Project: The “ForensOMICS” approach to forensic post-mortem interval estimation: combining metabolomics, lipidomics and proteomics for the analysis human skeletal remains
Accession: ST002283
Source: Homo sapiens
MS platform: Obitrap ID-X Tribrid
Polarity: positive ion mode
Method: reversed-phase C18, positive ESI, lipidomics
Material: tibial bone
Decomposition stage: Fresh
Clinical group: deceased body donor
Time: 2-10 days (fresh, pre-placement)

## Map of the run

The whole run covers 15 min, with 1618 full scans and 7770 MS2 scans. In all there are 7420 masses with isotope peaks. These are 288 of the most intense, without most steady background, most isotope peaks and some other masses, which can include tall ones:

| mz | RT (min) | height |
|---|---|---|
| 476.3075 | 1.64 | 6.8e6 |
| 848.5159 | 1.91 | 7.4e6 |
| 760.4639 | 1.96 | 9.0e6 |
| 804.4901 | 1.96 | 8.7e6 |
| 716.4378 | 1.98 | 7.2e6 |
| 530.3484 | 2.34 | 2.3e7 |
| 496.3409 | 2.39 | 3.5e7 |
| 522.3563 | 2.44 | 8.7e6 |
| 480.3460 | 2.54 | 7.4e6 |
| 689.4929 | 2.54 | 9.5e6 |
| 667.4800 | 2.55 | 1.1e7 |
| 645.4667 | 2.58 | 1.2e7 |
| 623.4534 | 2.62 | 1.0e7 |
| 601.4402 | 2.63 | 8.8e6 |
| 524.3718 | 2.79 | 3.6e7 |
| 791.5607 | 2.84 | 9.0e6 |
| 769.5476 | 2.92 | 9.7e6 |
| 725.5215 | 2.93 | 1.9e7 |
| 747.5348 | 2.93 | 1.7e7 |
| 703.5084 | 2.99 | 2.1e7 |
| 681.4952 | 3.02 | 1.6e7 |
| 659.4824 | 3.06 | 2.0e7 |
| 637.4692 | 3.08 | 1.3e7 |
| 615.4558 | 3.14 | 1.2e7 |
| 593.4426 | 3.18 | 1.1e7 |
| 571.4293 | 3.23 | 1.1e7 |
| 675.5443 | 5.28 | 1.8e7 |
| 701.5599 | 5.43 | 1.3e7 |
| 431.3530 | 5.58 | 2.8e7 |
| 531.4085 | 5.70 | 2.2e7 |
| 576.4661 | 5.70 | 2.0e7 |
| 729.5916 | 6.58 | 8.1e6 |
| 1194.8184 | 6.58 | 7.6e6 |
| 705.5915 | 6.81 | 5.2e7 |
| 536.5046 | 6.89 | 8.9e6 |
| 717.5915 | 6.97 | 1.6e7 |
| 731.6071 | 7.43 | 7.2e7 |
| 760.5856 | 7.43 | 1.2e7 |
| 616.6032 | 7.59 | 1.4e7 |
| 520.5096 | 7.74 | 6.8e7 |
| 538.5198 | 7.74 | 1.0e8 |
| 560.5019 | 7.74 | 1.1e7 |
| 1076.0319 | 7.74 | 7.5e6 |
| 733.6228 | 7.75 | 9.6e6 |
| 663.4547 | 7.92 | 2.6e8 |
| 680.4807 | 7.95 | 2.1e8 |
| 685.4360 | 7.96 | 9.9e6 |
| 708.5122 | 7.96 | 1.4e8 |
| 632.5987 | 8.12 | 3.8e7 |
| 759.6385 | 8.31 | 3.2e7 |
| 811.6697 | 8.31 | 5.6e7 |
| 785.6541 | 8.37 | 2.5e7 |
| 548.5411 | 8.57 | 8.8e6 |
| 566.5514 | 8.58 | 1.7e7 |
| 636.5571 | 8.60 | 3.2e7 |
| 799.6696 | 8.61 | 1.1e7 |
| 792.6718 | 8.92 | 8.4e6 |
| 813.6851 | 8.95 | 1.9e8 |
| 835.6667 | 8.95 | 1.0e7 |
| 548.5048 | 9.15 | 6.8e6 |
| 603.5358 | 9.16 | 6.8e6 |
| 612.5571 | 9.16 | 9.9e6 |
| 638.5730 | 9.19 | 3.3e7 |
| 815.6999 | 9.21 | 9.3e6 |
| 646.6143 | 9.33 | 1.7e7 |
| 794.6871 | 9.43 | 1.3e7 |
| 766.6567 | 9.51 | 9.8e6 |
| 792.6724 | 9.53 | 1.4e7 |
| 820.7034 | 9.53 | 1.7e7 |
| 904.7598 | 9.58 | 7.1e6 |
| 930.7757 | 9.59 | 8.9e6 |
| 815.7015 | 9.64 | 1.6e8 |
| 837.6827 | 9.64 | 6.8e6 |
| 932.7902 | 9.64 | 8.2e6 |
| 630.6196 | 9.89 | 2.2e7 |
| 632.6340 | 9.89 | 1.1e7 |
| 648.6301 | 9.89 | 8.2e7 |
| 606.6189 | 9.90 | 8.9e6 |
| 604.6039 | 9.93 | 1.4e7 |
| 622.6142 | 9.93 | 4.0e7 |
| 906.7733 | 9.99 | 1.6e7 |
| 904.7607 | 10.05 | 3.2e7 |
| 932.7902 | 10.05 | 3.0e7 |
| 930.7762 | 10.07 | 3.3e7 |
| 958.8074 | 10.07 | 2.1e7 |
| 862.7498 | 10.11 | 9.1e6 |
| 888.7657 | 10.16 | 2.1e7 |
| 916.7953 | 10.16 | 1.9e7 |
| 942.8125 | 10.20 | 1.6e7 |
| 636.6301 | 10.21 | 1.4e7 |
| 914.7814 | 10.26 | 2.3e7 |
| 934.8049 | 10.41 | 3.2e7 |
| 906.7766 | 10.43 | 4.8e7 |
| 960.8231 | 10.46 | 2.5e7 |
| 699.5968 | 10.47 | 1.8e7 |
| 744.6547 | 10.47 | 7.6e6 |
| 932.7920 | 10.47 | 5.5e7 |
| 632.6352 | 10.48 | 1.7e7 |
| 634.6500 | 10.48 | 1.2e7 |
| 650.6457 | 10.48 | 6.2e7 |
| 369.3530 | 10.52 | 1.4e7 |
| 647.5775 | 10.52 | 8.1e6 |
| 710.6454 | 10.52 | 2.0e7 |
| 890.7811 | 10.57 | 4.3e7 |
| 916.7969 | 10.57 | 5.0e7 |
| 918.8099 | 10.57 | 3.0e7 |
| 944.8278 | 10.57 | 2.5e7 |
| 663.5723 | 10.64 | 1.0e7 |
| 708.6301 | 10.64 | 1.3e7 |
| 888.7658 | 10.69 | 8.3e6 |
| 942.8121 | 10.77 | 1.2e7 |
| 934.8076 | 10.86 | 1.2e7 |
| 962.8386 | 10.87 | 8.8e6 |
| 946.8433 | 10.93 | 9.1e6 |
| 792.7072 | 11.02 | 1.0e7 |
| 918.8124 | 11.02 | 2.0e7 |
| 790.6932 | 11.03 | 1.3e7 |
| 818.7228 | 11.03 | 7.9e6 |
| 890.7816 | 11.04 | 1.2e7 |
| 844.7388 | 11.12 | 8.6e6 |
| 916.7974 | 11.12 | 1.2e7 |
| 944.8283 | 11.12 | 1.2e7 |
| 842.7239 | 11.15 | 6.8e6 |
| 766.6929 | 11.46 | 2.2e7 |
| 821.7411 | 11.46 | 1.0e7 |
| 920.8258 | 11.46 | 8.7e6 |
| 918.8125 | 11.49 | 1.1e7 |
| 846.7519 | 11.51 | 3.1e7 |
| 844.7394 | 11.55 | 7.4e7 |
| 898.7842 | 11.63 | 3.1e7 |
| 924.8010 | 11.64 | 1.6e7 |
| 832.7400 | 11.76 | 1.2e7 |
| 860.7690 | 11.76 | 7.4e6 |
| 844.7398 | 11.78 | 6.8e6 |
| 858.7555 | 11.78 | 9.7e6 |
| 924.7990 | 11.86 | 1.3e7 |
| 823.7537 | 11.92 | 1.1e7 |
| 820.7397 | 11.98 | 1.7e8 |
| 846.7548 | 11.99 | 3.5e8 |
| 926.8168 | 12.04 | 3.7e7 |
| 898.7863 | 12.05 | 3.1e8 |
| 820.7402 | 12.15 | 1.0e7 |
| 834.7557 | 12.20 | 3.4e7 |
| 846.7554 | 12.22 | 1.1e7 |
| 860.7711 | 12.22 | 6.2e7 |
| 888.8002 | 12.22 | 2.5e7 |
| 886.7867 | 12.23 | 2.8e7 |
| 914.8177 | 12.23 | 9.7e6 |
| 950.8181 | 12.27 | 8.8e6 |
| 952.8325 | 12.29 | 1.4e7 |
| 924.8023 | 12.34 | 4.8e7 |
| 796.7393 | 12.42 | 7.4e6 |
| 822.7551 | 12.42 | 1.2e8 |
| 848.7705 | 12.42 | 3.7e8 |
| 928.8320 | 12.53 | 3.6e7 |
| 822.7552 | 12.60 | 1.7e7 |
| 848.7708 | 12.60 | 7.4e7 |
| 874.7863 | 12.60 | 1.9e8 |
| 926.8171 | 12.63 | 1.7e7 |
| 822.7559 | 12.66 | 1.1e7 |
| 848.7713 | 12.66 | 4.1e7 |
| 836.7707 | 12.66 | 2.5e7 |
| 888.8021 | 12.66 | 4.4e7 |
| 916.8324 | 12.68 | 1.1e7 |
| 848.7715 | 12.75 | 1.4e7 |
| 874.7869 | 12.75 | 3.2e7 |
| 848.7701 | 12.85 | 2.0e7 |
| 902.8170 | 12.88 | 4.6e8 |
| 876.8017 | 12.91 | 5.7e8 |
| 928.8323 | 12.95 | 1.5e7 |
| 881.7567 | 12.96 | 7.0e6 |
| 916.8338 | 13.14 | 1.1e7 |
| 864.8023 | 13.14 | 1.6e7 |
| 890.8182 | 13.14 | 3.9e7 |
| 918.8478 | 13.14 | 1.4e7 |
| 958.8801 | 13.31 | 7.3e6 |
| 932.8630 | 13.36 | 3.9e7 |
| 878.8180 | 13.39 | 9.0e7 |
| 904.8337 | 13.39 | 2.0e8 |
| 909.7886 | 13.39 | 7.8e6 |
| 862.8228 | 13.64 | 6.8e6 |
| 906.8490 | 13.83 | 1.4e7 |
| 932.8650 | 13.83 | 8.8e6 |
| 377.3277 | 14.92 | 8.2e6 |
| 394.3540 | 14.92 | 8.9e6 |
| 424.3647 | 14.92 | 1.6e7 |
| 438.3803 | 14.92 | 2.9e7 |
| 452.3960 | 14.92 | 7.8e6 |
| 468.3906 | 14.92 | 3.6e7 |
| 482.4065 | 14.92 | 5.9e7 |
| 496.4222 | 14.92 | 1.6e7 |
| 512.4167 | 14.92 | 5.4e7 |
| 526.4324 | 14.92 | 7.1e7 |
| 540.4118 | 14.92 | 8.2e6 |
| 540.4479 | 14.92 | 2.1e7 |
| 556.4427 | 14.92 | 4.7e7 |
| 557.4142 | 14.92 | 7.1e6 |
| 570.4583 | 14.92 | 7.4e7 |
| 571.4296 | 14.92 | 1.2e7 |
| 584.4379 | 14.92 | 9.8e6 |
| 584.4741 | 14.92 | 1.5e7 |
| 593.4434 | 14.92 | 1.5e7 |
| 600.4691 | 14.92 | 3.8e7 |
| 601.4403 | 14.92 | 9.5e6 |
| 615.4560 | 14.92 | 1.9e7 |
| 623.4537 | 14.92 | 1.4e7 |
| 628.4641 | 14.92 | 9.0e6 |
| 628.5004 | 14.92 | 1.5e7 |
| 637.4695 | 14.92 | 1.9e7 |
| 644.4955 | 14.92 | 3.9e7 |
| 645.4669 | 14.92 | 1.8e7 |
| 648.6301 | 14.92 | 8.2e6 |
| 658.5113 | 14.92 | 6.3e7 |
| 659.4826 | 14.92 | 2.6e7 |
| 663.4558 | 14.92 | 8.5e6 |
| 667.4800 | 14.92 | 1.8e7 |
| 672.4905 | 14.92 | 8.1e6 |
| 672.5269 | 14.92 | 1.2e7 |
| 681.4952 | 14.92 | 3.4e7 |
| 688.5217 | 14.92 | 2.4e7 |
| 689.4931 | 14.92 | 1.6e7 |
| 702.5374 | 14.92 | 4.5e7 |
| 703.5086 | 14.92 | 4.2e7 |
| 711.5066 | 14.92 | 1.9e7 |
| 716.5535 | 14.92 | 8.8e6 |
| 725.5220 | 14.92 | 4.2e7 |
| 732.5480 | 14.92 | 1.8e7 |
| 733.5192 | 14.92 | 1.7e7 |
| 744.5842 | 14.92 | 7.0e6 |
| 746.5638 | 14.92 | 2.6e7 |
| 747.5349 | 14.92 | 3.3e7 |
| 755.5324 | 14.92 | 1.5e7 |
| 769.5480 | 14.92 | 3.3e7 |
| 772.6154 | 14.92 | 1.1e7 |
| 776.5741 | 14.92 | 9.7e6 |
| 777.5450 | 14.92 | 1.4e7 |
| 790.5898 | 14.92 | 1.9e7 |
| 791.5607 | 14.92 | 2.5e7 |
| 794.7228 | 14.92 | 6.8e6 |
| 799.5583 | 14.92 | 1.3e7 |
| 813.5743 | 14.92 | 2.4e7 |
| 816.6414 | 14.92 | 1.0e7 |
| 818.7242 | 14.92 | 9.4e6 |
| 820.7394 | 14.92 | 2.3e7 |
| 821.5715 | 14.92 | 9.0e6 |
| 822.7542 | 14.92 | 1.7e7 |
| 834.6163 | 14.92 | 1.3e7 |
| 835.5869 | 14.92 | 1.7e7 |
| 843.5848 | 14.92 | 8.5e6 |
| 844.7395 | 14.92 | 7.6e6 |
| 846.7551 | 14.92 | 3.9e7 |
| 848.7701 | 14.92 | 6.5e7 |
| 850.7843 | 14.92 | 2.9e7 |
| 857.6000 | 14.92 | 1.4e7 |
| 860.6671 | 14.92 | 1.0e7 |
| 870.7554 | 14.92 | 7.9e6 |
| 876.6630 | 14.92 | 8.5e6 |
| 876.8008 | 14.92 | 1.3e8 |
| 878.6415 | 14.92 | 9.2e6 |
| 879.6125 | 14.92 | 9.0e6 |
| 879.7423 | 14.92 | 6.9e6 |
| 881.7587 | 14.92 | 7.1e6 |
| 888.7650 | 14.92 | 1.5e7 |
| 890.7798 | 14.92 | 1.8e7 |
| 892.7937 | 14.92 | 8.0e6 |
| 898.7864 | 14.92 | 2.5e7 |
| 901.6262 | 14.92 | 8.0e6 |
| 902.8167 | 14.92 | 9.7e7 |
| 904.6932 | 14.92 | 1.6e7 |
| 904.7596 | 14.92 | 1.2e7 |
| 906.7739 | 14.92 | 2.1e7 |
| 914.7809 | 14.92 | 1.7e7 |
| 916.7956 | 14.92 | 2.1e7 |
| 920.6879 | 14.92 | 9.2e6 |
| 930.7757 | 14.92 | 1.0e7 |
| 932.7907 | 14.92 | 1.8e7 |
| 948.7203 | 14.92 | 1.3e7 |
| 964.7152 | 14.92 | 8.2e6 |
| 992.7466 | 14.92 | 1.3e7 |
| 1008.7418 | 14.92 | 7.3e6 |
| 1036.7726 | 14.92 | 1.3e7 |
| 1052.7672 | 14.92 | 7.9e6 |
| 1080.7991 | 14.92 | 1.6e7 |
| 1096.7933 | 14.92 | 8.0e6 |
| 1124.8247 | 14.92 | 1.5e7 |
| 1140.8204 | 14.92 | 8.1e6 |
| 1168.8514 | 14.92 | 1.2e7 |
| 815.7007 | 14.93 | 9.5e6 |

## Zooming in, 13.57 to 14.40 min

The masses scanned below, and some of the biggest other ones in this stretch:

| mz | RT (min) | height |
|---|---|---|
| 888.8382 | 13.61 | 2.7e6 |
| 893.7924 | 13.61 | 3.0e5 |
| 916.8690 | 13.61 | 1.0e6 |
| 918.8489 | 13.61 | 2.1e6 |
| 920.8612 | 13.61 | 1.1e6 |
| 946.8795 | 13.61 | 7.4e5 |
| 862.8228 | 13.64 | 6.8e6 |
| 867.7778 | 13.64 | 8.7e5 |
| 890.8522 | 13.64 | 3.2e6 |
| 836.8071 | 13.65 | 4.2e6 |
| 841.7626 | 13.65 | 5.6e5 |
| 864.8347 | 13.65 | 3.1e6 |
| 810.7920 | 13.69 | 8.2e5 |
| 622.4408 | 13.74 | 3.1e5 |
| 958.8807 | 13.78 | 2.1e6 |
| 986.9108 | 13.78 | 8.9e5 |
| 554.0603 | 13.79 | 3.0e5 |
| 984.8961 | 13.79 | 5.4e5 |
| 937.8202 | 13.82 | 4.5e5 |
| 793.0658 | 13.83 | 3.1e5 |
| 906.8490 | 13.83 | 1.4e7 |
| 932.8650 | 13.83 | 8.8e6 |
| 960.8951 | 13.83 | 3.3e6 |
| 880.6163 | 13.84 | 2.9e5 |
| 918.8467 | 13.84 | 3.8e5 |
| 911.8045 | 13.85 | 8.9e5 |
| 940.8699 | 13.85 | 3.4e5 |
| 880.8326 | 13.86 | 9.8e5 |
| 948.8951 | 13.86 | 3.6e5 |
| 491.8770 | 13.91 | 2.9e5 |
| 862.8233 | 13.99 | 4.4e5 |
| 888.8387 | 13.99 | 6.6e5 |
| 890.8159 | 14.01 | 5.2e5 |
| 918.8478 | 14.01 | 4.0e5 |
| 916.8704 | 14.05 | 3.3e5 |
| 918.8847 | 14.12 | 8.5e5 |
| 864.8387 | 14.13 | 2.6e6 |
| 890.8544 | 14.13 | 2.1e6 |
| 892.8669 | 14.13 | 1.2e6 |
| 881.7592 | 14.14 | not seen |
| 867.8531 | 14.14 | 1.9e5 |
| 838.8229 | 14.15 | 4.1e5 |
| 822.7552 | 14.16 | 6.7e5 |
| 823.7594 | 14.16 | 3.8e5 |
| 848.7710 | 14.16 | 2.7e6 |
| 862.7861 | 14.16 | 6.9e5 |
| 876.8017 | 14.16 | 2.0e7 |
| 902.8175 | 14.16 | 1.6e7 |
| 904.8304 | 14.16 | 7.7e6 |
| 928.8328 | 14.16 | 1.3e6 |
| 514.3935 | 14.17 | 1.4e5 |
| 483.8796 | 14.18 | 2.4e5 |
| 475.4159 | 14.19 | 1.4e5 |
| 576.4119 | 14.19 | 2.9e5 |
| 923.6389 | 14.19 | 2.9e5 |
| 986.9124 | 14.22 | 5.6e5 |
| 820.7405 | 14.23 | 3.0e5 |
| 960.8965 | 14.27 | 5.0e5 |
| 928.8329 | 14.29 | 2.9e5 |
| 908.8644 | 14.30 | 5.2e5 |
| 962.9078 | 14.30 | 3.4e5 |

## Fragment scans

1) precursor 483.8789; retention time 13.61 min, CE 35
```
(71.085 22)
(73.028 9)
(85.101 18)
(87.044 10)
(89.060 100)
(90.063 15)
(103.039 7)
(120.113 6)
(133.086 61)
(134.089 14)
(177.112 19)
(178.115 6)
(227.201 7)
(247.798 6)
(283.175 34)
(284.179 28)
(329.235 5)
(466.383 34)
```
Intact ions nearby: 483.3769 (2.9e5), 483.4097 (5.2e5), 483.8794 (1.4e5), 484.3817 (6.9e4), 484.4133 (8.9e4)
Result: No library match. No formula scored well. Small ions: 89.060 C4H9O2+, 87.044 C4H7O2+, 85.101 C6H13+, 73.028 C3H5O2+, 71.085 C5H11+. Commonly read as 89.060 (polyethylene glycol unit), though other structures fit. The spectrum may be mixed.

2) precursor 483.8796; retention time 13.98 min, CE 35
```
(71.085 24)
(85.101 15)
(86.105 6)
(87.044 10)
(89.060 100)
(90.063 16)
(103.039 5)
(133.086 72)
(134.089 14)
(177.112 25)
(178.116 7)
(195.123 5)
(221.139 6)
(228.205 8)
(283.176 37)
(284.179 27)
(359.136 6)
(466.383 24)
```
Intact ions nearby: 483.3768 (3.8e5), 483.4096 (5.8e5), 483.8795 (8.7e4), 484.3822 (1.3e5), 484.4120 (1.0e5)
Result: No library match. No formula scored well. Small ions: 103.039 C4H7O3+, 89.060 C4H9O2+, 87.044 C4H7O2+, 85.101 C6H13+, 71.085 C5H11+. Commonly read as 89.060 (polyethylene glycol unit), though other structures fit. The spectrum may be mixed.

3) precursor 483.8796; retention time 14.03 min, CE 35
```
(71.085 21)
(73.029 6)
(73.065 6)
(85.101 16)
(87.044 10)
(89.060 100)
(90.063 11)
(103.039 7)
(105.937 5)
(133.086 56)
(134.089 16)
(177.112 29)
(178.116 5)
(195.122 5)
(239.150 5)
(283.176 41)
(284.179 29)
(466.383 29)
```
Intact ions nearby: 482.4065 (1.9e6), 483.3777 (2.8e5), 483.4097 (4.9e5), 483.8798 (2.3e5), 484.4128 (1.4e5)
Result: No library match. No formula scored well. Small ions: 103.039 C4H7O3+, 89.060 C4H9O2+, 87.044 C4H7O2+, 85.101 C6H13+, 71.085 C5H11+. Commonly read as 89.060 (polyethylene glycol unit), though other structures fit. The spectrum may be mixed.

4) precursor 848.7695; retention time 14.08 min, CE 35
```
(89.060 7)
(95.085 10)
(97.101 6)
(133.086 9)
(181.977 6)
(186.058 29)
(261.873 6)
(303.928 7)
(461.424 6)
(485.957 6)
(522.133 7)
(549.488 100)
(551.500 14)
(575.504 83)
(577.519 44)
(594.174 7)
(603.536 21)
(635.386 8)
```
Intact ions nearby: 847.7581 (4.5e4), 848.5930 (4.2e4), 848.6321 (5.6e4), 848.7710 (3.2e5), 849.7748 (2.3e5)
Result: Assigned ions: 603.536 C39H71O4+, 577.519 C37H69O4+, 575.504 C37H67O4+, 549.488 C35H65O4+, 97.101 C7H13+, 95.085 C7H11+. Lipid: TG 50:2 (C53H98O6, [M+NH4]+). Only the total of carbons and double bonds is known.

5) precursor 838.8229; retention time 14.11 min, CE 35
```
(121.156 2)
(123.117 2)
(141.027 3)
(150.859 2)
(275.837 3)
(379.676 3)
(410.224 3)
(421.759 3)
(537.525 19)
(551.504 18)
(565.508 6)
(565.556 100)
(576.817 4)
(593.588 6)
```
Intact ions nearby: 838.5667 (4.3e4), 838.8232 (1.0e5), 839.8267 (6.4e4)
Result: Fragments: 565.556 C37H73O3+, 537.525 C35H69O3+. Ion formula probably C53H108NO5+.

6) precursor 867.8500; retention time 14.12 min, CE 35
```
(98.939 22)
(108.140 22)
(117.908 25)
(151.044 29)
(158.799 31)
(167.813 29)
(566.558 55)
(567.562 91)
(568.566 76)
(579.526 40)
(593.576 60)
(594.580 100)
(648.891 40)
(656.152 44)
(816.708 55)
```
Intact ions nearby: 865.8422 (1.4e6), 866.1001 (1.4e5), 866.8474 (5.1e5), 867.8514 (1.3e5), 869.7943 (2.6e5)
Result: Fragments: 594.580 C38H76NO3+, 568.566 C36H74NO3+. Ion formula probably C54H111N2O5+.

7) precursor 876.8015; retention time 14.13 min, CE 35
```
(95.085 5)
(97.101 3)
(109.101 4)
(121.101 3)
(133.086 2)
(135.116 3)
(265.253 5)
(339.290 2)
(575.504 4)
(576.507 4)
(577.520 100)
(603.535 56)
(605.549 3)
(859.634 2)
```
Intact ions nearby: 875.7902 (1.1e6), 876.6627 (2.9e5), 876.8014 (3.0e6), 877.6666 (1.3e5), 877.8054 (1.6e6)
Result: Fragment formulas: 603.535 C39H71O4+, 577.520 C37H69O4+. triacylglycerol; TG 52:2; C55H102O6; [M+NH4]+.

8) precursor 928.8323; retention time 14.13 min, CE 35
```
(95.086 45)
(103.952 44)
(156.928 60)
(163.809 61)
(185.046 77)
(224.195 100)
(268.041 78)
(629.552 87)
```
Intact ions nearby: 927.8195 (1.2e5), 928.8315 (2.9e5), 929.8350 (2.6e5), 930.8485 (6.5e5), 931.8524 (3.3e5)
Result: Assigned ions: 629.552 C41H73O4+, 95.086 C7H11+. Ion formula probably C59H110NO6+.

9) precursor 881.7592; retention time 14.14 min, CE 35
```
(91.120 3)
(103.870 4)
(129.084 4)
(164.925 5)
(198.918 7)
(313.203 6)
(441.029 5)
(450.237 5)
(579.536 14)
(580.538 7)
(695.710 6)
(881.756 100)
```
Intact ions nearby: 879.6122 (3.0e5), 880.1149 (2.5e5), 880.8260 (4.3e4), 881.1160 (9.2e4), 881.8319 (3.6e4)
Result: Composition C55H102NaO6+; not identified further. Another ion of the same compound would help confirm this.

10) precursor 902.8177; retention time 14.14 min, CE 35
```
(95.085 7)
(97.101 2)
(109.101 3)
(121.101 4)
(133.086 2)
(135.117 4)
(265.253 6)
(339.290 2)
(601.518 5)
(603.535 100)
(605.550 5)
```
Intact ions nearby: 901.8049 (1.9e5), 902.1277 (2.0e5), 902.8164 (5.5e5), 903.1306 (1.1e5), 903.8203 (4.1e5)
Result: Assigned ions: 605.550 C39H73O4+, 603.535 C39H71O4+, 601.518 C39H69O4+, 265.253 C18H33O+, 121.101 C9H13+, 95.085 C7H11+. Level 3: TG 54:3 | C57H104O6 | [M+NH4]+.

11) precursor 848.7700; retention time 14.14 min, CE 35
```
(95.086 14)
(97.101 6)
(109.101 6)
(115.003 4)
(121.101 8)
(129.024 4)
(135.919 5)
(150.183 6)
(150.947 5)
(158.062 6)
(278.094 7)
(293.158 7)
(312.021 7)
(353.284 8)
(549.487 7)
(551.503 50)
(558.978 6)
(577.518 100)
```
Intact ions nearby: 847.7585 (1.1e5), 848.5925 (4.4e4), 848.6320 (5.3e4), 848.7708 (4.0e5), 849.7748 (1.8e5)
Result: Fragment formulas: 577.518 C37H69O4+, 551.503 C35H67O4+. Ion formula probably C53H102NO6+.

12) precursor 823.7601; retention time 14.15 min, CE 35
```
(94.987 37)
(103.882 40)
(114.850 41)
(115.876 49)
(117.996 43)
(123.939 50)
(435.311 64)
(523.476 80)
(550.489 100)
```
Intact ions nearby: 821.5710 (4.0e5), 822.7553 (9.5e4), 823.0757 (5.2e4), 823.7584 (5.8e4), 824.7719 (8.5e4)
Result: Ion formula probably C51H100NO6+. The selected precursor is its M+1 isotope peak.

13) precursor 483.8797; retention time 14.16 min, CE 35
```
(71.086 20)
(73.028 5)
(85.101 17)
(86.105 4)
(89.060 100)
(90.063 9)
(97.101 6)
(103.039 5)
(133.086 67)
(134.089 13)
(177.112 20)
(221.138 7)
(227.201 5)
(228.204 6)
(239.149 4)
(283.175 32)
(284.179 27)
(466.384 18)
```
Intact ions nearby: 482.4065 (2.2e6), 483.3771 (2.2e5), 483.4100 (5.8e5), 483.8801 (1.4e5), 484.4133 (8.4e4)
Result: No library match. No formula scored well. Small ions: 97.101 C7H13+, 89.060 C4H9O2+, 85.101 C6H13+, 73.028 C3H5O2+, 71.086 C5H11+. Commonly read as 89.060 (polyethylene glycol unit), though other structures fit. The spectrum may be mixed.

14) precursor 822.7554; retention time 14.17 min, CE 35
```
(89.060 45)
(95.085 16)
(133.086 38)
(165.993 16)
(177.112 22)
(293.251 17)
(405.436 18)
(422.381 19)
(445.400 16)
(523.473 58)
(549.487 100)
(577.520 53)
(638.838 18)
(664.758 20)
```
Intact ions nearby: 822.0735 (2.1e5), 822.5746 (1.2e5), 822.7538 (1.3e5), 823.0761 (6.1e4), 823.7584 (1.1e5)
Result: Peaks explained: 577.520 C37H69O4+, 549.487 C35H65O4+, 523.473 C33H63O4+. Likely formula C51H96O6 ([M+NH4]+, ion C51H100NO6+). Class: Glycerolipids.

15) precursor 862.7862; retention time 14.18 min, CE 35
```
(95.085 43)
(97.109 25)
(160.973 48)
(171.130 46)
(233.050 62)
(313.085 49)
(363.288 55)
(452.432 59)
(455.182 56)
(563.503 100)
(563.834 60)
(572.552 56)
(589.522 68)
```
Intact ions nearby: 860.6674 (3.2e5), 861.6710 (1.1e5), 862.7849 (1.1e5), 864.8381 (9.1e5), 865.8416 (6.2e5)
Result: Fragment formulas: 563.503 C36H67O4+, 363.288 C23H39O3+, 95.085 C7H11+. Ion formula probably C54H104NO6+.

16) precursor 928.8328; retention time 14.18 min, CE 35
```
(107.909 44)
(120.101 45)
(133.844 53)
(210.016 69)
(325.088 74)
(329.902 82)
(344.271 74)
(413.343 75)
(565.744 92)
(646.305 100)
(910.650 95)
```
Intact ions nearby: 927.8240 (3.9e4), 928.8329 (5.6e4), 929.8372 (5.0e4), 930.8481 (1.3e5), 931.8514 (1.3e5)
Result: Ion formula probably C59H110NO6+.

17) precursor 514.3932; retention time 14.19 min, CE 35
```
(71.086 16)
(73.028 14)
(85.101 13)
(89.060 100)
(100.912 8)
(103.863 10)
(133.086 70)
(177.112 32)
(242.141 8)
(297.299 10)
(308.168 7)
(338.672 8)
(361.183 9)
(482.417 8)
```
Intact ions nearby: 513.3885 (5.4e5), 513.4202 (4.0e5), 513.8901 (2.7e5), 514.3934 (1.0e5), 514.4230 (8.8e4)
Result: Ion formula probably C25H56NO9+. This scan alone may not settle the call. The spectrum may be mixed.
Chance of each structure for C25H52O9 [M+NH4]+:
CCCCCCCCCOCCOCCOCCOCCOCCOCCOCCOCCO 0.29
other 0.71

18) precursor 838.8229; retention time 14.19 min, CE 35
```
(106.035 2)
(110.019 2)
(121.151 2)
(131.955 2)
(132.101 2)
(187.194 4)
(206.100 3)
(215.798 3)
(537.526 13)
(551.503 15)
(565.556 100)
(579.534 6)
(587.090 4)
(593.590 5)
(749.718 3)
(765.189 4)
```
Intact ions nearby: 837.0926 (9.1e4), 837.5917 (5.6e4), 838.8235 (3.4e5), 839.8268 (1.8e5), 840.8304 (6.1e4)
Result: Ion formula probably C53H108NO5+.

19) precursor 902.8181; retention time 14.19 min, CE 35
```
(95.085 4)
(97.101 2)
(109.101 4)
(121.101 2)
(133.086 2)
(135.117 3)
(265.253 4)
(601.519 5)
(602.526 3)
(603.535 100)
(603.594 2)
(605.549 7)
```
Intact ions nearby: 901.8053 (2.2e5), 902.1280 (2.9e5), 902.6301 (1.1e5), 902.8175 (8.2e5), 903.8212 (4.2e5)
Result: triacylglycerol; TG 54:3; C57H104O6; [M+NH4]+.

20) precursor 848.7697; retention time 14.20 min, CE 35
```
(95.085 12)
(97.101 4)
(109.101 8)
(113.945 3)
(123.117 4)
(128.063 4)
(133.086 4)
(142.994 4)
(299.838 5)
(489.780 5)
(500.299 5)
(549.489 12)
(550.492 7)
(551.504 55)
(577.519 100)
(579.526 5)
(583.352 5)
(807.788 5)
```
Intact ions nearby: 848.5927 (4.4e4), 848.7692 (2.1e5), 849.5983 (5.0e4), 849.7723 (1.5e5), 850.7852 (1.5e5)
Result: Fragments: 577.519 C37H69O4+, 551.504 C35H67O4+, 95.085 C7H11+. Ion formula probably C53H102NO6+.

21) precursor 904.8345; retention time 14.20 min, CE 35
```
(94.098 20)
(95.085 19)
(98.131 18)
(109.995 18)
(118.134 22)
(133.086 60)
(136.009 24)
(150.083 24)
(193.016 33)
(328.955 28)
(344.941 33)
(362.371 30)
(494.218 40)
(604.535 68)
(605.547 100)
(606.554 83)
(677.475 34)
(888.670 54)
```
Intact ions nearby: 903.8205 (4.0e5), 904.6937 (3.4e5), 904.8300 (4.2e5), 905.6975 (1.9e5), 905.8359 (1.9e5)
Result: Composition C57H110NO6+; not identified further.

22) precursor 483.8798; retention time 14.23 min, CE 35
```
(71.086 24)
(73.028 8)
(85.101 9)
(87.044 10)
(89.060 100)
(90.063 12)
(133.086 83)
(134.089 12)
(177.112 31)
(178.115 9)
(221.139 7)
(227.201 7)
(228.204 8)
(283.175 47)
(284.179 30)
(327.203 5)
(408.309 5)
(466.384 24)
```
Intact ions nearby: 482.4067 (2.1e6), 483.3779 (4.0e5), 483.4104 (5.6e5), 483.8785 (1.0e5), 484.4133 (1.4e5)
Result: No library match. No formula scored well. Small ions: 89.060 C4H9O2+, 87.044 C4H7O2+, 85.101 C6H13+, 73.028 C3H5O2+, 71.086 C5H11+. Commonly read as 89.060 (polyethylene glycol unit), though other structures fit. The spectrum may be mixed.

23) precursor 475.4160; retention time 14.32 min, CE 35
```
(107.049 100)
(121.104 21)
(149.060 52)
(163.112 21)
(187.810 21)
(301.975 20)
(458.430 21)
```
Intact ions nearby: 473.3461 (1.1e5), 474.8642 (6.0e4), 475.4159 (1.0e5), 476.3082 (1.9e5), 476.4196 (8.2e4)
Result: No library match. No formula scored well. Small ions: 163.112 C11H15O+, 107.049 C7H7O+.

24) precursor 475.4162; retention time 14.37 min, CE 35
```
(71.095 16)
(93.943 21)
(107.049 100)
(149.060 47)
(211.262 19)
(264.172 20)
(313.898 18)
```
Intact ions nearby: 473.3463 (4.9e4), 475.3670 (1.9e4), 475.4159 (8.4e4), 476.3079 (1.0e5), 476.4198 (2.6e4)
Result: [M+H]+ of C31H54O3; a weak lead is octadecyl 3-(3-tert-butyl-4-hydroxyphenyl)propanoate, CCCCCCCCCCCCCCCCCCOC(=O)CCc1ccc(O)c(C(C)(C)C)c1 or something close to it. Class: Fatty Acyls. This scan alone may not settle the call.

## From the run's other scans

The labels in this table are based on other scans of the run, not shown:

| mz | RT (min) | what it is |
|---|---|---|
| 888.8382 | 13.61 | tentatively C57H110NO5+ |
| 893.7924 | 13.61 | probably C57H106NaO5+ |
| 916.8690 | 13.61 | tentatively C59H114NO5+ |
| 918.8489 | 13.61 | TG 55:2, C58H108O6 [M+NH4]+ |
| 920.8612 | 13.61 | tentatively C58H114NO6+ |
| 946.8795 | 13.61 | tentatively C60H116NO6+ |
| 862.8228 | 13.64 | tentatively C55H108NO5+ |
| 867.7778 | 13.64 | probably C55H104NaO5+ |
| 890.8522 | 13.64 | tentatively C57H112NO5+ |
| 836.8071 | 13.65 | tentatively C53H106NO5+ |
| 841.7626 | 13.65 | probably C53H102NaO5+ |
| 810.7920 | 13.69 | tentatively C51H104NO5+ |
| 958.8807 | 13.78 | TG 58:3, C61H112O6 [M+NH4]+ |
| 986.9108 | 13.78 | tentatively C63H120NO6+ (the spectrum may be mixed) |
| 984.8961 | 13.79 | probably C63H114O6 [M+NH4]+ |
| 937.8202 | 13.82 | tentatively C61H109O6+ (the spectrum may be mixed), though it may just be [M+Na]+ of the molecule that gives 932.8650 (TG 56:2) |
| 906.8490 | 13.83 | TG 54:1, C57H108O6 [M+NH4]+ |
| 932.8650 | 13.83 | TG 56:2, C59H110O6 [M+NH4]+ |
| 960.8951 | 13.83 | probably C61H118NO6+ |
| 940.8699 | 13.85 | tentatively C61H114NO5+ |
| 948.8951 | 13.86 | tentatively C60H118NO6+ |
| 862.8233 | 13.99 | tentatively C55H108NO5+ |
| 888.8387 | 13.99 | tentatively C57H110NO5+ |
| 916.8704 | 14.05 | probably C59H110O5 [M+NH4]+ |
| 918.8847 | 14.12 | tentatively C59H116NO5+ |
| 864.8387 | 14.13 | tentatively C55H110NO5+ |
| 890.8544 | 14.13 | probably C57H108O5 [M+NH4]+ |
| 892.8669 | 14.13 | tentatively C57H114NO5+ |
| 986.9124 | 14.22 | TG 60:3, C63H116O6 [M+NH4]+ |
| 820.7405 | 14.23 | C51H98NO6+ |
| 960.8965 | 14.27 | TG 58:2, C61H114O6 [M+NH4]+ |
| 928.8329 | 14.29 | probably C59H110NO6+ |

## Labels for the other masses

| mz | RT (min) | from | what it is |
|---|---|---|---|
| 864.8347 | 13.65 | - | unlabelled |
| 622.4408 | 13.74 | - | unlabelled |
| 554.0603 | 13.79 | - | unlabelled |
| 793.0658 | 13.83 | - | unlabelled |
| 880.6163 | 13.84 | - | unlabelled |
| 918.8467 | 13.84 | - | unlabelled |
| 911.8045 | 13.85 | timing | probably [M+Na]+ of the molecule that gives 906.8490 (TG 54:1) |
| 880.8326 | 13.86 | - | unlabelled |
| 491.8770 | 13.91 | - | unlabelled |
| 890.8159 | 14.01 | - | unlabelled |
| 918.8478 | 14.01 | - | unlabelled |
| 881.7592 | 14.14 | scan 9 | probably C55H102NaO6+ (not in the survey scan, so doubtful) |
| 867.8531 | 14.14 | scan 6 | tentatively C54H111N2O5+ |
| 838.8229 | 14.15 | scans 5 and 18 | tentatively C53H108NO5+ |
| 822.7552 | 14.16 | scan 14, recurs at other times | probably C51H96O6 [M+NH4]+ (perhaps background, or a peak's tail) |
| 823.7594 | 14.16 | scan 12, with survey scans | probably an isotope peak of 822.7552 |
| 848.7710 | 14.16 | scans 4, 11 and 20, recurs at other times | TG 50:2, C53H98O6 [M+NH4]+ (perhaps background, or a peak's tail) |
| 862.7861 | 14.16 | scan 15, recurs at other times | tentatively C54H104NO6+ (perhaps background, or a peak's tail) |
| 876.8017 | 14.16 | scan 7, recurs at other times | TG 52:2, C55H102O6 [M+NH4]+ (perhaps background, or a peak's tail) |
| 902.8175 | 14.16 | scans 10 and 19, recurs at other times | TG 54:3, C57H104O6 [M+NH4]+ (perhaps background, or a peak's tail) |
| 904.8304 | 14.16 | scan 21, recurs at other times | probably C57H110NO6+ (perhaps background, or a peak's tail) |
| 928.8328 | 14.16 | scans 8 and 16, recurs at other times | tentatively C59H110NO6+ (perhaps background, or a peak's tail) |
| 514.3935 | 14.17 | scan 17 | tentatively C25H56NO9+ (the spectrum may be mixed) |
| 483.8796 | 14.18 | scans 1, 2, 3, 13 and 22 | unlabelled |
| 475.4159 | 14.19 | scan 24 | tentatively octadecyl 3-(3-tert-butyl-4-hydroxyphenyl)propanoate or an isomer, C31H54O3 [M+H]+, usually a lab contaminant |
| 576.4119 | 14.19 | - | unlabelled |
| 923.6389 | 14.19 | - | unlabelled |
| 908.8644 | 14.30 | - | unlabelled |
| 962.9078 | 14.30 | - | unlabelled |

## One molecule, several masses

- At 13.83 min, 2 masses probably come from one molecule, TG 54:1 (C57H108O6): 906.8490 [M+NH4]+ and 911.8045 [M+Na]+.